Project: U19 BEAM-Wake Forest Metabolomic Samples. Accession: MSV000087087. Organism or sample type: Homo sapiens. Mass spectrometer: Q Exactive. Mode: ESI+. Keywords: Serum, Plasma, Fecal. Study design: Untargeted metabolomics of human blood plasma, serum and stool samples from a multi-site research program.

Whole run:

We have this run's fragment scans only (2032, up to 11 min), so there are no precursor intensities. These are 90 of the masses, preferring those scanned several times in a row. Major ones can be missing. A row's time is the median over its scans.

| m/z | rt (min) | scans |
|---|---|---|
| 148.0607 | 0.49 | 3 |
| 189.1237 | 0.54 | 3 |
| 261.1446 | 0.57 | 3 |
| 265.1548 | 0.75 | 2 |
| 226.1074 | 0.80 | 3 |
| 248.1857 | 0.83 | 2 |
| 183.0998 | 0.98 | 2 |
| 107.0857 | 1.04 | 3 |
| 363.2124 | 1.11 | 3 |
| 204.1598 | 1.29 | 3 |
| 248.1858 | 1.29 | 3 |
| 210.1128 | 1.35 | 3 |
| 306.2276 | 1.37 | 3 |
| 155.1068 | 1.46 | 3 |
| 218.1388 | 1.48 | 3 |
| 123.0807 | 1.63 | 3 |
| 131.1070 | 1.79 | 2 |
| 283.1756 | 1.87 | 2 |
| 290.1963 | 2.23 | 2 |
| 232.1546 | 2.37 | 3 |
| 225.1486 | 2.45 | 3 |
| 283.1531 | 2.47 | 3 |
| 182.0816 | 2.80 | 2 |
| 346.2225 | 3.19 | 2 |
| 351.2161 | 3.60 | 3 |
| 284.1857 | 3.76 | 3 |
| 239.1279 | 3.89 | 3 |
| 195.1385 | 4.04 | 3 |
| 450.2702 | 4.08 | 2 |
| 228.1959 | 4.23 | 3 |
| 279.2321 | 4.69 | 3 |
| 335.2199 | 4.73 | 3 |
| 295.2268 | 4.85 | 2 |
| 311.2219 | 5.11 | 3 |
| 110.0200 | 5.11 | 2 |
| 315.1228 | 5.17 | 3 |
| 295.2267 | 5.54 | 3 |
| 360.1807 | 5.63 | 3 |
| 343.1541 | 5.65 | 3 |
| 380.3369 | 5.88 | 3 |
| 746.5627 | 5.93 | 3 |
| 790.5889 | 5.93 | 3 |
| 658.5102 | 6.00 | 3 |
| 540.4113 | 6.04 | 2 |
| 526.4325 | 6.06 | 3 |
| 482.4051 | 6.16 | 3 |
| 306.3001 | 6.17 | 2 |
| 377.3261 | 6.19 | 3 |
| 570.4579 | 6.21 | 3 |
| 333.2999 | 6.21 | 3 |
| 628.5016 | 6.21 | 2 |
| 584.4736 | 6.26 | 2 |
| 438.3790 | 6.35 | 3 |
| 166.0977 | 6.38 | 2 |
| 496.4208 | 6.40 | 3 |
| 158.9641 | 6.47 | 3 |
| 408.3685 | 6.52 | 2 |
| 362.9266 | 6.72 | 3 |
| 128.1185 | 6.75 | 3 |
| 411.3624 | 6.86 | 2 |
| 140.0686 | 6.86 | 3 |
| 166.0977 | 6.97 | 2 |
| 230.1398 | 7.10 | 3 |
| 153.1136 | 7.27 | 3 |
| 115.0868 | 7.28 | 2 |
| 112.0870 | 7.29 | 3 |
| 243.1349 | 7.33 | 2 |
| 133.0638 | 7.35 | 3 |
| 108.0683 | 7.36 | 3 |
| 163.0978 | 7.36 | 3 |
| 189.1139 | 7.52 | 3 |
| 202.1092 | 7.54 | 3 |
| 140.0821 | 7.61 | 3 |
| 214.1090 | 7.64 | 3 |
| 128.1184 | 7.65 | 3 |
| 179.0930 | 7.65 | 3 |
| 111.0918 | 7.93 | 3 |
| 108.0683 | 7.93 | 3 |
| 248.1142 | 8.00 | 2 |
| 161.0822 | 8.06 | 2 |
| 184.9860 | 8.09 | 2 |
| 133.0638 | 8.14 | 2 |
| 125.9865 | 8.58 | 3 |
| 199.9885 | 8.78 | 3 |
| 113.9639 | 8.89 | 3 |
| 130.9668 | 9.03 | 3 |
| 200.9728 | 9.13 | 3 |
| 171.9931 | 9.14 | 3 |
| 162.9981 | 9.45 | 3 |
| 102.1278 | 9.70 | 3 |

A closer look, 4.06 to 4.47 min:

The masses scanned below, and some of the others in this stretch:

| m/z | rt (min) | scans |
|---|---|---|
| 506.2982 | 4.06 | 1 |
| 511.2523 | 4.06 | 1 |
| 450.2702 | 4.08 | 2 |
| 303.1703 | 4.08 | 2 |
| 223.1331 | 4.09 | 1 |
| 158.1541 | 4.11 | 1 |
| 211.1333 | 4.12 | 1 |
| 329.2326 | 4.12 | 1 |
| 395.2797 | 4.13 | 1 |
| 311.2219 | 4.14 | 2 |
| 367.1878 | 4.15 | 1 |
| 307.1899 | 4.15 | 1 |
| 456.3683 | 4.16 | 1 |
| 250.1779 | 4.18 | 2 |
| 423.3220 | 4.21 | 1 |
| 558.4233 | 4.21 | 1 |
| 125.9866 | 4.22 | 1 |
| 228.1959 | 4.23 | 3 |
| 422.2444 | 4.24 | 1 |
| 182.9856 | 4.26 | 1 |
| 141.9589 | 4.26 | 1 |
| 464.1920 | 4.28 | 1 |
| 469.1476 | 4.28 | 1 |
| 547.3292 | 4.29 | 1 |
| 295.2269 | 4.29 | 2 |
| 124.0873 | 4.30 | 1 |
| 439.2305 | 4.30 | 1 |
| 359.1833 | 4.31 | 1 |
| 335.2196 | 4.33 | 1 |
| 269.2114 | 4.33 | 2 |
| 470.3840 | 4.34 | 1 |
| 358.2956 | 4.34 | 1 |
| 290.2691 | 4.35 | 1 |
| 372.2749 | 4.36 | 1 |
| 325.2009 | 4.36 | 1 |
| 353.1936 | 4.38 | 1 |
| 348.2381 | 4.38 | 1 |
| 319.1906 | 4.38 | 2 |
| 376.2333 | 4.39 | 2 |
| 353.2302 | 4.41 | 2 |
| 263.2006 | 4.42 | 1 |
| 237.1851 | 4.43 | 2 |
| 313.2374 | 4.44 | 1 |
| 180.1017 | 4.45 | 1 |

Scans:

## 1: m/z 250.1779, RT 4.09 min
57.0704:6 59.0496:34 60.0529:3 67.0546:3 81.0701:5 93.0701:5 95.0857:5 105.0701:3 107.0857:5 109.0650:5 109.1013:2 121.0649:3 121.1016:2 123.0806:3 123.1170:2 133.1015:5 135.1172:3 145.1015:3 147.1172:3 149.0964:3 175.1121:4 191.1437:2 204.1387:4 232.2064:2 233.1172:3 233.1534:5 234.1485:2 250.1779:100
Tentatively 13-aminotridec-8-enoic acid, NCCCCC=CCCCCCCC(=O)O or a related isomer (C13H25NO2, [M+Na]+). Likely class: Fatty Acyls. Another ion of the same compound would help confirm this.
Peak assignments: 57.0704: C4H9+ (C9H16NNaO2 lost); 59.0496: C3H7O+ (C10H18NNaO lost); 67.0546: C5H7+ (C8H18NNaO2 lost); 81.0701: C6H9+ (C7H16NNaO2 lost); 93.0701: C7H9+; 95.0857: C7H11+ (C6H14NNaO2 lost); 105.0701: C8H9+; 107.0857: C8H11+; 109.0650: C7H9O+; 109.1013: C8H13+ (C5H12NNaO2 lost); 121.0649: C8H9O+; 121.1016: C9H13+; 123.0806: C8H11O+; 123.1170: C9H15+ (C4H10NNaO2 lost); 133.1015: C10H13+; 135.1172: C10H15+; 145.1015: C11H13+; 147.1172: C11H15+; 149.0964: C10H13O+; 191.1437: C13H19O+; 250.1779: precursor

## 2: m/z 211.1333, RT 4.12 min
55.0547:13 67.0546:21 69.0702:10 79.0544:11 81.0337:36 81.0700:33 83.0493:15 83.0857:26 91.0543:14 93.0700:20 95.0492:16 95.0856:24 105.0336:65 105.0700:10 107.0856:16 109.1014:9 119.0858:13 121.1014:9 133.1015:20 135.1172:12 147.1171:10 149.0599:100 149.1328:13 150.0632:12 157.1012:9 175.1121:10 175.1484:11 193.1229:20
Ion C12H19O3+, likely [M+H]+ of C12H18O3; structure open.
Peak assignments: 55.0547: C4H7+ (C8H12O3 lost); 67.0546: C5H7+ (C7H12O3 lost); 69.0702: C5H9+ (C7H10O3 lost); 79.0544: C6H7+ (C6H12O3 lost); 81.0337: C5H5O+ (C7H14O2 lost); 81.0700: C6H9+ (C6H10O3 lost); 83.0493: C5H7O+ (C7H12O2 lost); 83.0857: C6H11+ (C6H8O3 lost); 91.0543: C7H7+ (C5H12O3 lost); 93.0700: C7H9+ (C5H10O3 lost); 95.0492: C6H7O+ (C6H12O2 lost); 95.0856: C7H11+ (C5H8O3 lost); 105.0336: C7H5O+; 105.0700: C8H9+ (C4H10O3 lost); 107.0856: C8H11+ (C4H8O3 lost); 109.1014: C8H13+ (C4H6O3 lost); 119.0858: C9H11+ (C3H8O3 lost); 121.1014: C9H13+ (C3H6O3 lost); 133.1015: C10H13+ (C2H6O3 lost); 135.1172: C10H15+ (C2H4O3 lost); 147.1171: C11H15+ (CH2O2 + H2O lost); 149.0599: C9H9O2+; 149.1328: C11H17+ (CH2O3 lost); 157.1012: C12H13+ (3 H2O lost); 175.1121: C12H15O+ (2 H2O lost); 193.1229: C12H17O2+ (H2O lost)

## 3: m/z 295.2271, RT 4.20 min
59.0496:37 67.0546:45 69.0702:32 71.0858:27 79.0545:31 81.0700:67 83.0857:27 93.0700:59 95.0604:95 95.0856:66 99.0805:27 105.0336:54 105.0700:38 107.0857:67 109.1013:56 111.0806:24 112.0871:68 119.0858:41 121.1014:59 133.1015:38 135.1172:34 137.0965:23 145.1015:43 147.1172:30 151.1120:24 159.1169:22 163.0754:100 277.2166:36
Ion formula C18H31O3+; adduct and structure open.
Peak assignments: 59.0496: C3H7O+; 67.0546: C5H7+; 69.0702: C5H9+; 71.0858: C5H11+; 79.0545: C6H7+; 81.0700: C6H9+; 83.0857: C6H11+; 93.0700: C7H9+; 95.0856: C7H11+; 99.0805: C6H11O+ (C12H20O2 lost); 105.0336: C7H5O+; 105.0700: C8H9+ (C10H22O3 lost); 107.0857: C8H11+ (C10H20O3 lost); 109.1013: C8H13+ (C10H18O3 lost); 111.0806: C7H11O+ (C11H20O2 lost); 119.0858: C9H11+ (C9H20O3 lost); 121.1014: C9H13+ (C9H18O3 lost); 133.1015: C10H13+ (C8H18O3 lost); 135.1172: C10H15+ (C8H16O3 lost); 137.0965: C9H13O+ (C9H18O2 lost); 145.1015: C11H13+; 147.1172: C11H15+ (C7H16O3 lost); 151.1120: C10H15O+ (C8H16O2 lost); 159.1169: C12H15+; 277.2166: C18H29O2+ (H2O lost)

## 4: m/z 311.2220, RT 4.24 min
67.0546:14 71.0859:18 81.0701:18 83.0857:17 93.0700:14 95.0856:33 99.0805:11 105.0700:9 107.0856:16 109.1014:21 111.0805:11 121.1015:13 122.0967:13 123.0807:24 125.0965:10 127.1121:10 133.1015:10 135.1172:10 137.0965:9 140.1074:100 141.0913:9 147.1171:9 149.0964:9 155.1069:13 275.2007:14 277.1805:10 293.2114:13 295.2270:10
Ion formula C18H31O4+; adduct and structure open.
Peak assignments: 67.0546: C5H7+; 71.0859: C5H11+; 81.0701: C6H9+; 83.0857: C6H11+; 93.0700: C7H9+; 95.0856: C7H11+; 99.0805: C6H11O+; 105.0700: C8H9+; 107.0856: C8H11+; 109.1014: C8H13+; 111.0805: C7H11O+; 121.1015: C9H13+ (C9H18O4 lost); 123.0807: C8H11O+ (C10H20O3 lost); 125.0965: C8H13O+ (C10H18O3 lost); 127.1121: C8H15O+ (C10H16O3 lost); 133.1015: C10H13+ (C8H18O4 lost); 135.1172: C10H15+ (C8H16O4 lost); 137.0965: C9H13O+ (C9H18O3 lost); 141.0913: C8H13O2+ (C10H18O2 lost); 147.1171: C11H15+ (C7H16O4 lost); 149.0964: C10H13O+ (C8H18O3 lost); 155.1069: C9H15O2+ (C9H16O2 lost); 275.2007: C18H27O2+ (2 H2O lost); 277.1805: C17H25O3+; 293.2114: C18H29O3+ (H2O lost)

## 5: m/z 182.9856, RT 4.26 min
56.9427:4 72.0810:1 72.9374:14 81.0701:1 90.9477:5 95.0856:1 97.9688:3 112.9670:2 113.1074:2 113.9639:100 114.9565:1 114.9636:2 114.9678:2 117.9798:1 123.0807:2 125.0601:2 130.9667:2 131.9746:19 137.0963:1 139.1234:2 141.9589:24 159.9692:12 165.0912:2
Likely inorganic or metal-containing ion.

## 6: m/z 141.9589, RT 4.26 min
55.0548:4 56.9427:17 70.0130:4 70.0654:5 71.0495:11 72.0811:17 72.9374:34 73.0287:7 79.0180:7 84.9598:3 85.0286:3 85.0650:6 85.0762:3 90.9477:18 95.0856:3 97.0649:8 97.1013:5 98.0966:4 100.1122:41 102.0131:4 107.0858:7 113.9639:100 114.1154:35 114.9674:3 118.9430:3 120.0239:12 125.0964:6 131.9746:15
Likely inorganic or metal-containing ion.

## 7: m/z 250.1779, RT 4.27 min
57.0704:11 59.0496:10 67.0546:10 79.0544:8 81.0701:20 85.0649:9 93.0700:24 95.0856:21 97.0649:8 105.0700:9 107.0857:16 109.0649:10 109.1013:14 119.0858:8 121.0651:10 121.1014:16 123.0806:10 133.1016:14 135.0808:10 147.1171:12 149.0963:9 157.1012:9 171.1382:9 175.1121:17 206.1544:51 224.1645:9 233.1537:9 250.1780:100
Ion formula C13H25NNaO2+; adduct and structure open. Another ion of the same compound would help confirm this.
Peak assignments: 57.0704: C4H9+ (C9H16NNaO2 lost); 59.0496: C3H7O+ (C10H18NNaO lost); 67.0546: C5H7+ (C8H18NNaO2 lost); 79.0544: C6H7+; 81.0701: C6H9+ (C7H16NNaO2 lost); 85.0649: C5H9O+ (C8H16NNaO lost); 93.0700: C7H9+; 95.0856: C7H11+ (C6H14NNaO2 lost); 97.0649: C6H9O+ (C7H16NNaO lost); 105.0700: C8H9+; 107.0857: C8H11+; 109.0649: C7H9O+; 109.1013: C8H13+ (C5H12NNaO2 lost); 119.0858: C9H11+; 121.0651: C8H9O+; 121.1014: C9H13+; 123.0806: C8H11O+; 133.1016: C10H13+; 135.0808: C9H11O+; 147.1171: C11H15+; 149.0963: C10H13O+; 171.1382: C10H19O2+ (C3H6NNa lost); 250.1780: precursor

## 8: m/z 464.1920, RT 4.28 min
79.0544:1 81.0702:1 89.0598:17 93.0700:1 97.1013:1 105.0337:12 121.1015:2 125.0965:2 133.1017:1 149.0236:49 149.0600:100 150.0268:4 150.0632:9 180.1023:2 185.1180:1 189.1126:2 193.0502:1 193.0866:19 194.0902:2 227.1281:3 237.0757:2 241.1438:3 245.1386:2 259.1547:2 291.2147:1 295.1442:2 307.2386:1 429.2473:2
Ion C23H30NO9+, likely [M+NH4]+ of C23H26O9; structure open.
Peak assignments: 89.0598: C4H9O2+; 105.0337: C7H5O+; 149.0236: C8H5O3+; 149.0600: C9H9O2+; 193.0866: C11H13O3+
Structure candidates for C23H26O9 [M+NH4]+, most likely first: 23% O=C(OCCOCCOC(=O)c1ccccc1C(=O)OCCOCCO)c1ccccc1 (in silico); 77% none of these

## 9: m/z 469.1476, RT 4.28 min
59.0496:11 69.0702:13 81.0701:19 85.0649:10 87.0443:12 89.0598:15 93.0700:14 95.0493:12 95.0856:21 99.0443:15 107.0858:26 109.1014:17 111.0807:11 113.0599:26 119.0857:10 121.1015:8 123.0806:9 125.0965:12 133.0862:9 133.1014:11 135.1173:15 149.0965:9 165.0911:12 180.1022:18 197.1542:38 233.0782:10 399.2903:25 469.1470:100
Appears at about the same time as scan 8, and the two masses fit one molecule, C23H26O9, as [M+NH4]+ there and [M+Na]+ here. So this ion is probably C23H26NaO9+.
Peak assignments: 59.0496: C3H7O+; 69.0702: C5H9+; 81.0701: C6H9+; 85.0649: C5H9O+; 87.0443: C4H7O2+; 89.0598: C4H9O2+; 93.0700: C7H9+; 95.0493: C6H7O+; 95.0856: C7H11+; 99.0443: C5H7O2+; 107.0858: C8H11+; 109.1014: C8H13+; 111.0807: C7H11O+; 113.0599: C6H9O2+; 119.0857: C9H11+; 121.1015: C9H13+; 123.0806: C8H11O+; 125.0965: C8H13O+; 133.0862: C6H13O3+; 133.1014: C10H13+; 135.1173: C10H15+; 149.0965: C10H13O+; 165.0911: C10H13O2+; 197.1542: C12H21O2+; 233.0782: C11H14NaO4+; 469.1470: precursor

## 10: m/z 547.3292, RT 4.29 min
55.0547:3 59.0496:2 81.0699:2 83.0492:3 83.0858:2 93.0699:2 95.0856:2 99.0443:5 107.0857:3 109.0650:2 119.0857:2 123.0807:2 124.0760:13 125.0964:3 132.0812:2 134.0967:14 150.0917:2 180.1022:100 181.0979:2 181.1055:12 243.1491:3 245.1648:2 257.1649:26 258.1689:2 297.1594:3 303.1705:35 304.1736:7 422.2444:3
Best ion formula, uncertain: C32H43N4O4+.
Peak assignments: 99.0443: C5H7O2+; 124.0760: C7H10NO+; 134.0967: C9H12N+; 180.1022: C10H14NO2+; 257.1649: C16H21N2O+; 303.1705: C17H23N2O3+

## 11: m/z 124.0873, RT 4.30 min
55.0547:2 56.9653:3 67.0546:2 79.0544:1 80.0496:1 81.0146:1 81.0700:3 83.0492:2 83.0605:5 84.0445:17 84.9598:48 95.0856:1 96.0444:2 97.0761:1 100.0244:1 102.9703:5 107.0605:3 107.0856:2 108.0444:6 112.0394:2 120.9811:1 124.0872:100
Best ion formula, uncertain: C6H10N3+. The call may need more than this one scan.

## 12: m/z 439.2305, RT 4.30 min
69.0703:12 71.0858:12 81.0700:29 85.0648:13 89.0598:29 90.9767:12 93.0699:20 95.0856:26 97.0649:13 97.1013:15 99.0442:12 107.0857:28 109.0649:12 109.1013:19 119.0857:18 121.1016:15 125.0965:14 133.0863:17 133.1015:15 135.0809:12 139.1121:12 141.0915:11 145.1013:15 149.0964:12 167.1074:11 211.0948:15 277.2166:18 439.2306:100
Ion formula C21H36NaO8+; adduct and structure open. Another ion of the same compound would help confirm this.
Peak assignments: 69.0703: C5H9+; 71.0858: C5H11+; 81.0700: C6H9+; 85.0648: C5H9O+; 89.0598: C4H9O2+; 93.0699: C7H9+; 95.0856: C7H11+; 97.0649: C6H9O+; 97.1013: C7H13+; 99.0442: C5H7O2+; 107.0857: C8H11+; 109.0649: C7H9O+; 109.1013: C8H13+; 119.0857: C9H11+; 121.1016: C9H13+; 125.0965: C8H13O+; 133.0863: C6H13O3+; 133.1015: C10H13+; 135.0809: C9H11O+; 139.1121: C9H15O+; 141.0915: C8H13O2+; 145.1013: C11H13+; 149.0964: C10H13O+; 167.1074: C10H15O2+; 211.0948: C9H16NaO4+; 277.2166: C18H29O2+ (C3H7NaO6 lost); 439.2306: precursor

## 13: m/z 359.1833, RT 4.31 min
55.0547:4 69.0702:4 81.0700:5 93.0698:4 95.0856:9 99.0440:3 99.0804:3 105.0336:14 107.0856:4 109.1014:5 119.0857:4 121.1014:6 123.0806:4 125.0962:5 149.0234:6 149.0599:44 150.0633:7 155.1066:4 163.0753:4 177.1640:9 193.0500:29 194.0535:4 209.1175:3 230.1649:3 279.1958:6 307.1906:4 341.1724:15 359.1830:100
Best ion formula, uncertain: C19H28NaO5+.
Peak assignments: 55.0547: C4H7+; 69.0702: C5H9+; 81.0700: C6H9+; 93.0698: C7H9+; 95.0856: C7H11+; 99.0440: C5H7O2+; 99.0804: C6H11O+; 105.0336: C7H5O+; 107.0856: C8H11+; 109.1014: C8H13+; 119.0857: C9H11+; 121.1014: C9H13+; 123.0806: C8H11O+; 125.0962: C8H13O+; 149.0234: C8H5O3+; 149.0599: C9H9O2+; 155.1066: C9H15O2+; 163.0753: C10H11O2+ (C9H17NaO3 lost); 177.1640: C13H21+ (C6H7NaO5 lost); 193.0500: C10H9O4+ (C9H19NaO lost); 209.1175: C12H17O3+ (C7H11NaO2 lost); 279.1958: C17H27O3+ (C2HNaO2 lost); 307.1906: C18H27O4+ (CHNaO lost); 341.1724: C19H26NaO4+ (H2O lost); 359.1830: precursor

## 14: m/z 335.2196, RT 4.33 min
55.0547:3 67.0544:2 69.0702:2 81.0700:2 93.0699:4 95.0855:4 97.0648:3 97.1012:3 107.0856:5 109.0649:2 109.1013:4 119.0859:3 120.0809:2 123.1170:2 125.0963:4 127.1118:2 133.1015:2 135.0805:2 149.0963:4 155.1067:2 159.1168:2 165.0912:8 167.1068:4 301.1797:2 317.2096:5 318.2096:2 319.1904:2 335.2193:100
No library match. Candidate ion formulas, none certain: C18H32NaO4+ 0.49. Mass differences fit H2O to 317.2096. Low-mass fragments fit 167.1068 C10H15O2+, 155.1067 C9H15O2+, 135.0805 C9H11O+, 133.1015 C10H13+, 127.1118 C8H15O+, 125.0963 C8H13O+, 123.1170 C9H15+, 120.0809 C8H10N+, 119.0859 C9H11+, 109.1013 C8H13+, 109.0649 C7H9O+, 107.0856 C8H11+, 97.1012 C7H13+, 97.0648 C6H9O+, 95.0855 C7H11+, 93.0699 C7H9+, 81.0700 C6H9+, 69.0702 C5H9+, 67.0544 C5H7+, 55.0547 C4H7+. Often a marker: 120.0809 (phenylalanine immonium); isomers are possible.

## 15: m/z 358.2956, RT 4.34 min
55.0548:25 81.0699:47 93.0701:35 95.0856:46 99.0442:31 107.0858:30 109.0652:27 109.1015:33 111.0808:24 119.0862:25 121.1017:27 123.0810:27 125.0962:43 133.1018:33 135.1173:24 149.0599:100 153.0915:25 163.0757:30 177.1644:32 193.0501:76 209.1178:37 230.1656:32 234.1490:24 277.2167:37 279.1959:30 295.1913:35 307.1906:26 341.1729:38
Best ion formula, uncertain: C20H40NO4+. Another ion of the same compound would help confirm this.
Peak assignments: 55.0548: C4H7+; 81.0699: C6H9+; 93.0701: C7H9+; 95.0856: C7H11+; 99.0442: C5H7O2+; 107.0858: C8H11+; 109.0652: C7H9O+; 109.1015: C8H13+; 111.0808: C7H11O+; 119.0862: C9H11+; 121.1017: C9H13+; 123.0810: C8H11O+; 125.0962: C8H13O+; 133.1018: C10H13+; 135.1173: C10H15+; 149.0599: C9H9O2+; 153.0915: C9H13O2+; 163.0757: C10H11O2+; 177.1644: C13H21+; 277.2167: C18H29O2+

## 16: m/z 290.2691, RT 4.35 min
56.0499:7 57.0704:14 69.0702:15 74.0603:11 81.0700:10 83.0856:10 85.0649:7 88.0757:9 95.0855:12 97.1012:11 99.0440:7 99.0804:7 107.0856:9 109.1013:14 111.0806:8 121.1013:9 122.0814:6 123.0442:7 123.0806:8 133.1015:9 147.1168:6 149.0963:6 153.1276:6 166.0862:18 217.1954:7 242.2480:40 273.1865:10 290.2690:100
Ion formula C16H36NO3+; adduct and structure open. This scan alone may not settle the call.
Peak assignments: 56.0499: C3H6N+; 57.0704: C4H9+; 69.0702: C5H9+; 74.0603: C3H8NO+; 81.0700: C6H9+; 83.0856: C6H11+; 85.0649: C5H9O+; 88.0757: C4H10NO+; 95.0855: C7H11+; 97.1012: C7H13+; 99.0440: C5H7O2+; 99.0804: C6H11O+; 107.0856: C8H11+; 109.1013: C8H13+; 111.0806: C7H11O+; 121.1013: C9H13+; 122.0814: C4H12NO3+ (C12H24 lost); 123.0806: C8H11O+; 133.1015: C10H13+; 147.1168: C11H15+; 153.1276: C10H17O+; 242.2480: C15H32NO+ (CH4O2 lost); 290.2690: precursor

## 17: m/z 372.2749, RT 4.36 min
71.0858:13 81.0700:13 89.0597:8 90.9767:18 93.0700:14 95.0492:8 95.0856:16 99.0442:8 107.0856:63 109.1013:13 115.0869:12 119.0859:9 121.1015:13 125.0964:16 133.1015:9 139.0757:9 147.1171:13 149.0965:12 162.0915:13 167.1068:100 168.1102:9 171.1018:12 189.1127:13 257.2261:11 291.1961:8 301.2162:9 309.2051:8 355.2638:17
Ion C20H38NO5+, likely [M+NH4]+ of C20H34O5; structure open.
Peak assignments: 71.0858: C5H11+; 81.0700: C6H9+; 93.0700: C7H9+; 95.0492: C6H7O+; 95.0856: C7H11+; 99.0442: C5H7O2+; 107.0856: C8H11+; 109.1013: C8H13+; 119.0859: C9H11+; 121.1015: C9H13+; 125.0964: C8H13O+; 133.1015: C10H13+; 139.0757: C8H11O2+; 147.1171: C11H15+; 149.0965: C10H13O+; 162.0915: C10H12NO+; 167.1068: C10H15O2+; 171.1018: C9H15O3+; 189.1127: C9H17O4+ (C11H21NO lost); 257.2261: C19H29+; 291.1961: C18H27O3+; 301.2162: C20H29O2+

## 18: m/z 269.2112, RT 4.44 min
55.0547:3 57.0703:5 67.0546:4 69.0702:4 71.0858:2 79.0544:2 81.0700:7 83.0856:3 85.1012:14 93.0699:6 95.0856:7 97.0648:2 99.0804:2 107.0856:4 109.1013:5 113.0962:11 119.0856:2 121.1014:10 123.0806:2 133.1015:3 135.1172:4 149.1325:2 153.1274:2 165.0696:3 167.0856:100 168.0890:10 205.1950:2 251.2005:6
Ion formula C16H29O3+; adduct and structure open. Some main peaks are unassigned, so the spectrum may be mixed.

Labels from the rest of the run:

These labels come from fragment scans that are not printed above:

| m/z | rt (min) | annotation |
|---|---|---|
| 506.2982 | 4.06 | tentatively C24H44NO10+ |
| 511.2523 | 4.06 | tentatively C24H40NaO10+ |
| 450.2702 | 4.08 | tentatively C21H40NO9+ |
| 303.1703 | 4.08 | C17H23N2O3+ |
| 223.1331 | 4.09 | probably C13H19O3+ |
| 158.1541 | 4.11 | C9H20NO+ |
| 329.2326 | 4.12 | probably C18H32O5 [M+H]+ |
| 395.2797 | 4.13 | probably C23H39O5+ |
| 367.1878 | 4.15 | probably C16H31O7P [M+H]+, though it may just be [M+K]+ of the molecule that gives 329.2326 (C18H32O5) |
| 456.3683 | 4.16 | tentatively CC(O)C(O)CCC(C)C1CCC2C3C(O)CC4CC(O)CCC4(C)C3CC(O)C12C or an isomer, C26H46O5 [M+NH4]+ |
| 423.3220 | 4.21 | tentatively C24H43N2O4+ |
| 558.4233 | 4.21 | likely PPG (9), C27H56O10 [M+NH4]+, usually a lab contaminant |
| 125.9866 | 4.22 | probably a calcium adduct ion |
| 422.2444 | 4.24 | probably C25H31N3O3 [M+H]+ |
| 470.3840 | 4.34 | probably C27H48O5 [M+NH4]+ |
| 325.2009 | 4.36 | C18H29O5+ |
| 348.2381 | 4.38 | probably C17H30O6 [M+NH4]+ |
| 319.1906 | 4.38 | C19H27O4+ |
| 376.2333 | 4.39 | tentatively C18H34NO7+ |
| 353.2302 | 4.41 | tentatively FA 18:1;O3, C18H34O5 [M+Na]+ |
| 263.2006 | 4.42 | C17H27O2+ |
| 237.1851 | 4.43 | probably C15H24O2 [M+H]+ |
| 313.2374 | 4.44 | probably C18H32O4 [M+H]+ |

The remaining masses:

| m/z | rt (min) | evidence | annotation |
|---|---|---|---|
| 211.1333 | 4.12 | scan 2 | probably C12H18O3 [M+H]+ |
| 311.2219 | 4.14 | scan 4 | C18H31O4+ |
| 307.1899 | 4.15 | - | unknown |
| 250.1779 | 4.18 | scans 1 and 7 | tentatively 13-aminotridec-8-enoic acid or an isomer, C13H25NO2 [M+Na]+ |
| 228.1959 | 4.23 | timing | probably [M+H]+ of the molecule that gives 250.1779 (tentatively 13-aminotridec-8-enoic acid or an isomer) |
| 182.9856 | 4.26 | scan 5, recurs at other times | probably an inorganic or metal-containing ion (perhaps background, or a peak's tail) |
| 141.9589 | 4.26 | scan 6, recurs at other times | probably an inorganic or metal-containing ion (perhaps background, or a peak's tail) |
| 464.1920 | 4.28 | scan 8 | probably C23H26O9 [M+NH4]+ |
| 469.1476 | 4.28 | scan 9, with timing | probably [M+Na]+ of the molecule that gives 464.1920 (C23H26O9) |
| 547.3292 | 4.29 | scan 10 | tentatively C32H43N4O4+ |
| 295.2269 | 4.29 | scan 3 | C18H31O3+ |
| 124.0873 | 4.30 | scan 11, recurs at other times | tentatively C6H10N3+ (perhaps background, or a peak's tail) |
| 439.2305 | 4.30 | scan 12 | probably C21H36NaO8+ |
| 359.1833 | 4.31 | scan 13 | tentatively C19H28NaO5+ |
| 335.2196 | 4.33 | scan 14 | unknown |
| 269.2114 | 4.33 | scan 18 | probably C16H29O3+ (the spectrum may be mixed) |
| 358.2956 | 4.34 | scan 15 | tentatively C20H40NO4+ |
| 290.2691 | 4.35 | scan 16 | probably C16H36NO3+ |
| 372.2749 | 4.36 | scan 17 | probably C20H34O5 [M+NH4]+ |
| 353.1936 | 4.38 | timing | probably [M+Na]+ of the molecule that gives 348.2381 (C17H30O6) |
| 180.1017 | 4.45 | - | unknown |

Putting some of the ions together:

- At 4.18 min, 2 masses probably come from one molecule, tentatively 13-aminotridec-8-enoic acid or an isomer (C13H25NO2): 250.1779 [M+Na]+ and 228.1959 [M+H]+.
- At 4.28 min, 2 masses probably come from one molecule, C23H26O9: 464.1920 [M+NH4]+ and 469.1476 [M+Na]+.
- At 4.38 min, 2 masses probably come from one molecule, C17H30O6: 348.2381 [M+NH4]+ and 353.1936 [M+Na]+.